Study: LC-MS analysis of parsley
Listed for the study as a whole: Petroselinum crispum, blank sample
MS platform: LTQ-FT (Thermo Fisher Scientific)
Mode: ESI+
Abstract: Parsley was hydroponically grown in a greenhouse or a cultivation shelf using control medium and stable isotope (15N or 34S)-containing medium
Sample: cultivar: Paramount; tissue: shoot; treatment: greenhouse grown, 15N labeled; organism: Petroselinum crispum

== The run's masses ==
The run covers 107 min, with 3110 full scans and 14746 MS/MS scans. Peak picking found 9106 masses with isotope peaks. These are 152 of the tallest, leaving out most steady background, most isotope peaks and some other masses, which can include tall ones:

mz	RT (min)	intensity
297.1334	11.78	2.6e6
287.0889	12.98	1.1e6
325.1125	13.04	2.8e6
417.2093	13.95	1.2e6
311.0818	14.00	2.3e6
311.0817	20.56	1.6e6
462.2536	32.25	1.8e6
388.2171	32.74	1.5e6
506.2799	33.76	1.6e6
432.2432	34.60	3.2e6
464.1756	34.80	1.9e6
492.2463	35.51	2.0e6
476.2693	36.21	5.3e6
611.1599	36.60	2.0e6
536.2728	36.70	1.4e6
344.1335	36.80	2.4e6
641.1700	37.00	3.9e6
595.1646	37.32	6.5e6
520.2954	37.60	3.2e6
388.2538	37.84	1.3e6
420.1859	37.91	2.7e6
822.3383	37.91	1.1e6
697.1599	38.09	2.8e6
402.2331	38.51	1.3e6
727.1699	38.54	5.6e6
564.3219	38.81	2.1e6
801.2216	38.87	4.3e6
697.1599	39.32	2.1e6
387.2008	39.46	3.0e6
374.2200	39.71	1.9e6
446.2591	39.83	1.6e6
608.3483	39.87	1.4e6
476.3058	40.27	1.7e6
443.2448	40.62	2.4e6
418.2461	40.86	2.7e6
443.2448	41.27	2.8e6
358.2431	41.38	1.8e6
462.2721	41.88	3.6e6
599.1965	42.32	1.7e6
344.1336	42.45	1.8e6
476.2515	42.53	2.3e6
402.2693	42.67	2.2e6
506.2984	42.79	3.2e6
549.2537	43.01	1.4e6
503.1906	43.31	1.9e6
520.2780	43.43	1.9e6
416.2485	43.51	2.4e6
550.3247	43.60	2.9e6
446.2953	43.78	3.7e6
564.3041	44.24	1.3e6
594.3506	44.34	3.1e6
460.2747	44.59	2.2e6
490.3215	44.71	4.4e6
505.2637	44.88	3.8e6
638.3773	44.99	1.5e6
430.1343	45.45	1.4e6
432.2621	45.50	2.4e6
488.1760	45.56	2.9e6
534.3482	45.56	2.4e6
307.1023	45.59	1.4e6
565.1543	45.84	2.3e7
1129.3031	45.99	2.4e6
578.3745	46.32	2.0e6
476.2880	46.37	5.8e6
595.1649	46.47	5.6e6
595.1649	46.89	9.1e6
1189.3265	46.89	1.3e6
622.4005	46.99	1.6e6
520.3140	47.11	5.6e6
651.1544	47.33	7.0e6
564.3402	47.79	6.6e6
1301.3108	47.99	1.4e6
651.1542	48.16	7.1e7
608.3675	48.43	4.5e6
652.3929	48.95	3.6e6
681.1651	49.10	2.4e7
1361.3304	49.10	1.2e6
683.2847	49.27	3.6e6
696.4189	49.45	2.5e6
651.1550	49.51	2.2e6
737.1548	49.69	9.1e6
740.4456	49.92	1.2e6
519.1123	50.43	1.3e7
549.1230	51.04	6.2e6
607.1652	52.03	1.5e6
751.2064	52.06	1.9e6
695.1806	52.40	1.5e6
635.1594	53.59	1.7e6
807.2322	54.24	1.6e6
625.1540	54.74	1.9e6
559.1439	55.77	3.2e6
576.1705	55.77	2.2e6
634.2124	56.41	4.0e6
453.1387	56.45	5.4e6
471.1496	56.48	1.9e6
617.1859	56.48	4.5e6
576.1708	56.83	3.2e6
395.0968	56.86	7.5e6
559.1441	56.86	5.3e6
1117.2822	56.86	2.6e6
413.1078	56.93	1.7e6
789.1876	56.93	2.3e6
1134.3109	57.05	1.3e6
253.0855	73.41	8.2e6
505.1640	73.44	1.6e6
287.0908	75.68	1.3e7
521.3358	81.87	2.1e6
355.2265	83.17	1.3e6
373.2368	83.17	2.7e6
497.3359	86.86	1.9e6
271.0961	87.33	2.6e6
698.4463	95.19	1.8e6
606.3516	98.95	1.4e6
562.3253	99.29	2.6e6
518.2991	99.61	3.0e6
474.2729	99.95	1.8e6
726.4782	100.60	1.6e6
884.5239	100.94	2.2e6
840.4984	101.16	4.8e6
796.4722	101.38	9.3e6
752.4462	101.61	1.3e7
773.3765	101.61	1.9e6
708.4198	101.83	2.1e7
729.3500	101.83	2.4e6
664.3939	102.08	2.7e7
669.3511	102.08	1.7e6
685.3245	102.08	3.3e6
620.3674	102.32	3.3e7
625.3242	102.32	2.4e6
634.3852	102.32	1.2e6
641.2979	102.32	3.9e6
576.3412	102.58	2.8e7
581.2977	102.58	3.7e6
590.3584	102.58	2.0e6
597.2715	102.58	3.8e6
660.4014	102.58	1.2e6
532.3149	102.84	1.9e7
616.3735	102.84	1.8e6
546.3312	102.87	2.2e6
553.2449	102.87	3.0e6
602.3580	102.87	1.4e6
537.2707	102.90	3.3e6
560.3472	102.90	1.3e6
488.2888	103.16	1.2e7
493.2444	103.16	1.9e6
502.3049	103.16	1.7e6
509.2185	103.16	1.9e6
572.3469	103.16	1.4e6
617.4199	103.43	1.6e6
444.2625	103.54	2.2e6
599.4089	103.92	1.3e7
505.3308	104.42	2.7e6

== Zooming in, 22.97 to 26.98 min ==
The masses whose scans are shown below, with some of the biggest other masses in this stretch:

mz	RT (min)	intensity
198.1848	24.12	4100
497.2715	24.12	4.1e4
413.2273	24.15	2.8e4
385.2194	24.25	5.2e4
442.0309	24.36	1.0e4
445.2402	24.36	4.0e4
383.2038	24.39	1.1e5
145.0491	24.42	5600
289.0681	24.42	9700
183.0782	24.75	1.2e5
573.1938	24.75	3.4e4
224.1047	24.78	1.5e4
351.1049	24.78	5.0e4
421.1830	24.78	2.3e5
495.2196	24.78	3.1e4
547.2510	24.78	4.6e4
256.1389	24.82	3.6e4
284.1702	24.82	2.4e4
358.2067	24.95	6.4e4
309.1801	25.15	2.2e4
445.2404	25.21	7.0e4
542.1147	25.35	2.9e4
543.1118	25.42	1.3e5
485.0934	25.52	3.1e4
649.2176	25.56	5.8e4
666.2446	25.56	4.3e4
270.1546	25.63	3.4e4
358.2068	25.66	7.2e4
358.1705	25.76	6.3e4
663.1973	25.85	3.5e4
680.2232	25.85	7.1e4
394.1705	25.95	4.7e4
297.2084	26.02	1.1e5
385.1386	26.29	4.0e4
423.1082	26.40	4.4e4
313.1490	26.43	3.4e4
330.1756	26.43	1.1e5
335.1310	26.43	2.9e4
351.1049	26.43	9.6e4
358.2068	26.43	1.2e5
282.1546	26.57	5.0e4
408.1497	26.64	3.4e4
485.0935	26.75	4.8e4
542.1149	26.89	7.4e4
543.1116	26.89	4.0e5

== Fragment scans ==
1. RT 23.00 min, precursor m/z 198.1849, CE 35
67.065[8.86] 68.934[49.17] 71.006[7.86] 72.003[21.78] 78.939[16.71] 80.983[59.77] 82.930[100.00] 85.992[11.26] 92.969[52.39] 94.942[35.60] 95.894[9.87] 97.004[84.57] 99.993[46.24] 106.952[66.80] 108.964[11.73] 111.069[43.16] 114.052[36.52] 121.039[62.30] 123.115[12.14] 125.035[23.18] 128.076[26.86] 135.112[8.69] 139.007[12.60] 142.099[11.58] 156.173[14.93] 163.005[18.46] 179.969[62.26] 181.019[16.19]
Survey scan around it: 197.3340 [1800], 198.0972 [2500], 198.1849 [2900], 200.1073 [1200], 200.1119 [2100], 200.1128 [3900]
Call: No confident match or formula.

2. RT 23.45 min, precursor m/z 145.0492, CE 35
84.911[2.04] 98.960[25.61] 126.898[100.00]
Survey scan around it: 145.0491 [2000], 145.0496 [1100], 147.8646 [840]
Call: Ion formula probably C6H9O4+. This scan alone may not settle the call. Some main peaks are unassigned, so the spectrum may be mixed.

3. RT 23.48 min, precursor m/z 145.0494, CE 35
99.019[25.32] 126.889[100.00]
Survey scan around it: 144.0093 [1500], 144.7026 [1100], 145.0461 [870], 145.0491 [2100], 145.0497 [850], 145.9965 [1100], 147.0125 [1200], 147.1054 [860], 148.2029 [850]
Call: Ion formula probably C6H9O4+. Some main peaks are unassigned, so the spectrum may be mixed. The spectrum may be mixed.

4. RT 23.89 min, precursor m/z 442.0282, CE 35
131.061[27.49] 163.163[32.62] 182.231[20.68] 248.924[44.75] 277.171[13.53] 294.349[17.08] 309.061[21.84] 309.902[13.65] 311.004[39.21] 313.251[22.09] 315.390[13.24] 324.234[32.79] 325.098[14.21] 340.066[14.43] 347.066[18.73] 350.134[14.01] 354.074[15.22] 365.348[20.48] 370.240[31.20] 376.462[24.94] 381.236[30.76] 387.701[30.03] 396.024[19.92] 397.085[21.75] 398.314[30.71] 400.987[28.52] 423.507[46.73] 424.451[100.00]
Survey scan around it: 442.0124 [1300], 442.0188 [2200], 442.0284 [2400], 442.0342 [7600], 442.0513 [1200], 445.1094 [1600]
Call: Unassigned. The spectrum may be mixed.

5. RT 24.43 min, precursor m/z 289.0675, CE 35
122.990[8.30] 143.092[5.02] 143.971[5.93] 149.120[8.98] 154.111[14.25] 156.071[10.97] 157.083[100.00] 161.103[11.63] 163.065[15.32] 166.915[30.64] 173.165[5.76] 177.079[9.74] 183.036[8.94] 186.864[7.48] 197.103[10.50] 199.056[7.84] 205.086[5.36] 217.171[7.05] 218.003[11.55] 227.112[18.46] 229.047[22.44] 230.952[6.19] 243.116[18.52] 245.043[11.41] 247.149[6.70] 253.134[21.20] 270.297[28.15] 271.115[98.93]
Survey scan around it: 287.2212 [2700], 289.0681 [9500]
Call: Neutral losses: C2H4O2 to 229.047.

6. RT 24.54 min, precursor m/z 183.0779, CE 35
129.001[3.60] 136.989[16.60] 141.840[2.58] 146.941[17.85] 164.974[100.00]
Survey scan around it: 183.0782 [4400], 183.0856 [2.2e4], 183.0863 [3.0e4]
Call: Ion formula probably C6H16O4P+. This scan alone may not settle the call. Some main peaks are unassigned, so the spectrum may be mixed. The spectrum may be mixed.

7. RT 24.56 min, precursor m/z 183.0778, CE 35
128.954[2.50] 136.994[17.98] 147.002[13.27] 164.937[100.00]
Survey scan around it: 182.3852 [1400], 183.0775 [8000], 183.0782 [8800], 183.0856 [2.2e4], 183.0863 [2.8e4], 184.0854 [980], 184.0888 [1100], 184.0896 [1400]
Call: Ion formula probably C6H16O4P+. This scan alone may not settle the call. Some main peaks are unassigned, so the spectrum may be mixed. The spectrum may be mixed.

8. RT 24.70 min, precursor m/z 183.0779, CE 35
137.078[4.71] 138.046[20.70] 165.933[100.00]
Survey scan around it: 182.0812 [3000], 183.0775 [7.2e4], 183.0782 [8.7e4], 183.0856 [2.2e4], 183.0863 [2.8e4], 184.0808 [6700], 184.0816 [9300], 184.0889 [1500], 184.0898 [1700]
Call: Ion formula probably C6H16O4P+. Some main peaks are unassigned, so the spectrum may be mixed. The spectrum may be mixed.

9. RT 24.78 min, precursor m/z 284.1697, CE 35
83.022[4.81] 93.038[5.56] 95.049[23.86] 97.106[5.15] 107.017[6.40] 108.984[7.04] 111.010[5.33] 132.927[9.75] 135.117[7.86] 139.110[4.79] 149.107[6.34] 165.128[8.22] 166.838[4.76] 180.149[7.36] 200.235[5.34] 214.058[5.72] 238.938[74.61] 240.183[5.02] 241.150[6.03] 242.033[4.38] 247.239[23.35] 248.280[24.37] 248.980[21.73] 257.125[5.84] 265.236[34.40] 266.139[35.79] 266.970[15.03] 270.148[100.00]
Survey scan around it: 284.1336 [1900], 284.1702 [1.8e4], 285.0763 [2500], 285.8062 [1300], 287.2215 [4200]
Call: No annotation.

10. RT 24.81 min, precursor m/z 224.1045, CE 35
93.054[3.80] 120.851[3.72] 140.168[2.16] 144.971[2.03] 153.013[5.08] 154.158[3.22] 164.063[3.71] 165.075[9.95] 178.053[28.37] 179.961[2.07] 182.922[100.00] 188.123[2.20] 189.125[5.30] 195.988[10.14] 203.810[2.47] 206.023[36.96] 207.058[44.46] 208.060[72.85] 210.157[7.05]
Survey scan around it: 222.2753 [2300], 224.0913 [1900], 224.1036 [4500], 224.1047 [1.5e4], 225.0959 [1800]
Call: Ion formula probably C8H19NO4P+. Another ion of the same compound would help confirm this. Some main peaks are unassigned, so the spectrum may be mixed.

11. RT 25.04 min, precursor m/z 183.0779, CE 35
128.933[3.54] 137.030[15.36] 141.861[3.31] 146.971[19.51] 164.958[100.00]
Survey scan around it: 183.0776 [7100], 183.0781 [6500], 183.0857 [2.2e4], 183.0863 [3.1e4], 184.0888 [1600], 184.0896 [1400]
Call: Ion formula probably C6H16O4P+. Some main peaks are unassigned, so the spectrum may be mixed. The spectrum may be mixed.

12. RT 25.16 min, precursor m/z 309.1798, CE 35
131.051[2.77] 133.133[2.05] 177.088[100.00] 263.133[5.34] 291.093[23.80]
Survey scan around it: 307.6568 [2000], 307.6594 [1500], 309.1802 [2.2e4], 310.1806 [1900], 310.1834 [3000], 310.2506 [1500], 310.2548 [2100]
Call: Ranked ion formulas (unconfirmed): C16H25N2O4+, score 0.23.

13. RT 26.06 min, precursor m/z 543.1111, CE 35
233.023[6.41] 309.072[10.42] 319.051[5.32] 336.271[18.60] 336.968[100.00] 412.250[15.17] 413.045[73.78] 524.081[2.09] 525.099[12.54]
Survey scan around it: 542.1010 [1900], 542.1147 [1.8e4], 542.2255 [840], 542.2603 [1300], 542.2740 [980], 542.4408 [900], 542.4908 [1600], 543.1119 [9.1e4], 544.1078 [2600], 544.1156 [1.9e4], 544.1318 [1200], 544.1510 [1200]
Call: Ranked ion formulas (unconfirmed): C21H23N2O15+, score 0.10.

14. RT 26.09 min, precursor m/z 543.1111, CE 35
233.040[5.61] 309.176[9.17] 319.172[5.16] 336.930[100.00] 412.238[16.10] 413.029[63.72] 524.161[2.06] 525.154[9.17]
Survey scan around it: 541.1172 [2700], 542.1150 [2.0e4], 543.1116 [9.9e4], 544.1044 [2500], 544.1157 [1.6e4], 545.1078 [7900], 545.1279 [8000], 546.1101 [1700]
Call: Ranked ion formulas (unconfirmed): C22H27N2O10S2+, score 0.11.

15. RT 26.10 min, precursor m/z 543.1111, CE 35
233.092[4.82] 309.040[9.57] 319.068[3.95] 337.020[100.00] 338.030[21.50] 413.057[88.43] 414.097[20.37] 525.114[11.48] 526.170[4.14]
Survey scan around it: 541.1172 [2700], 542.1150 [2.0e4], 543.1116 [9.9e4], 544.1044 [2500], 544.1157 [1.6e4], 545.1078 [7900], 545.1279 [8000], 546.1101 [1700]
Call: Ranked ion formulas (unconfirmed): C22H27N2O10S2+, score 0.10.

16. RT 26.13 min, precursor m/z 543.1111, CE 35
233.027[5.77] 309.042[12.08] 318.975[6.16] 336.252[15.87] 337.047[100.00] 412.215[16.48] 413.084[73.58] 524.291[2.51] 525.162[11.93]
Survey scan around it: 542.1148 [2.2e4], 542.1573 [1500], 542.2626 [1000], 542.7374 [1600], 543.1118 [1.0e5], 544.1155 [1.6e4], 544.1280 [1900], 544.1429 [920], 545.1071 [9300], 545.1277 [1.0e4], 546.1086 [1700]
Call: Ranked ion formulas (unconfirmed): C22H27N2O10S2+, score 0.10.

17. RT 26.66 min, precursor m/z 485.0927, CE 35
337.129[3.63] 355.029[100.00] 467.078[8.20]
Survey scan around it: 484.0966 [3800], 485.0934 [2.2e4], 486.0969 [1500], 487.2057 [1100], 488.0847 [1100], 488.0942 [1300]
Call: Ranked ion formulas (unconfirmed): C12H27N2O14P2+, score 0.30; C14H22N4O13P+, score 0.08.

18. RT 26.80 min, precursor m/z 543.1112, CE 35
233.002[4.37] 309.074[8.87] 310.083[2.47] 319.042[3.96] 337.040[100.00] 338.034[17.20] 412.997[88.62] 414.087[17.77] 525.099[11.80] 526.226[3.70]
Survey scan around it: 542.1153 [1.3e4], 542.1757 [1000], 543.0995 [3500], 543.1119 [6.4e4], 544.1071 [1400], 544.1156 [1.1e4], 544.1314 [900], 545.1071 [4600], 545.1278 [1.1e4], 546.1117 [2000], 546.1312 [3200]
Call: Neutral losses: H2O to 525.099. Ranked ion formulas (unconfirmed): C21H23N2O15+, score 0.11.

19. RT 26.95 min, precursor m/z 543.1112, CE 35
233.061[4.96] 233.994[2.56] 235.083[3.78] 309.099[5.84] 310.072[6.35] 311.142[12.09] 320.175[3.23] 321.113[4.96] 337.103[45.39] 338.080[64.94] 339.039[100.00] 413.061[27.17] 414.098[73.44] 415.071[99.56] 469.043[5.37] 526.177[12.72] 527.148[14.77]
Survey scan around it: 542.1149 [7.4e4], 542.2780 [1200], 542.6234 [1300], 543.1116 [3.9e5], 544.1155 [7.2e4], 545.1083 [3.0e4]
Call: Ranked ion formulas (unconfirmed): C22H27N2O10S2+, score 0.09.

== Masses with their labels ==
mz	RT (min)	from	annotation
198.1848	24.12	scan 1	unassigned
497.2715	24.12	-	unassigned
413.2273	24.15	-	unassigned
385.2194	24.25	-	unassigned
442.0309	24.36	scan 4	unassigned
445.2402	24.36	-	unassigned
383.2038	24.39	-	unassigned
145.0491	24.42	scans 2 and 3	tentatively C6H9O4+ (the spectrum may be mixed)
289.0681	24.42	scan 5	unassigned
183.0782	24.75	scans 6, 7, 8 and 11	tentatively C6H16O4P+ (the spectrum may be mixed)
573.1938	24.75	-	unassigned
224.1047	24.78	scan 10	tentatively C8H19NO4P+ (the spectrum may be mixed)
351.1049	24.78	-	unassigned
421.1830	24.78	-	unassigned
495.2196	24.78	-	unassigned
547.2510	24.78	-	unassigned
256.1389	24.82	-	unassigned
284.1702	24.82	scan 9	unassigned
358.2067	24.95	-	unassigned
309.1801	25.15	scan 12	unassigned
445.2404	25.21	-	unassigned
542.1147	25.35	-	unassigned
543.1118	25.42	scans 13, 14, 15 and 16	unassigned
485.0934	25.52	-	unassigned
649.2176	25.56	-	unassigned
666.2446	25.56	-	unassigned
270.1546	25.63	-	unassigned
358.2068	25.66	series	probably a PEG-type polymer or detergent, in a series with steps of C2H4O
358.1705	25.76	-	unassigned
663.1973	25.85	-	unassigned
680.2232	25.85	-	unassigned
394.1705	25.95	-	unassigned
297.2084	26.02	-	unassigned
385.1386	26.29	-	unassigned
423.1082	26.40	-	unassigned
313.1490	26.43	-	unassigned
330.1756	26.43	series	probably a PEG-type polymer or detergent, in a series with steps of C2H4O
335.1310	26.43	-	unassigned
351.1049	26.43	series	probably a PEG-type polymer or detergent, in a series with steps of C2H4O
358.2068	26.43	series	probably a PEG-type polymer or detergent, in a series with steps of C2H4O
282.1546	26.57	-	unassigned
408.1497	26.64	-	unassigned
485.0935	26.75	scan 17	unassigned
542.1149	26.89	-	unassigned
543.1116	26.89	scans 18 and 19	unassigned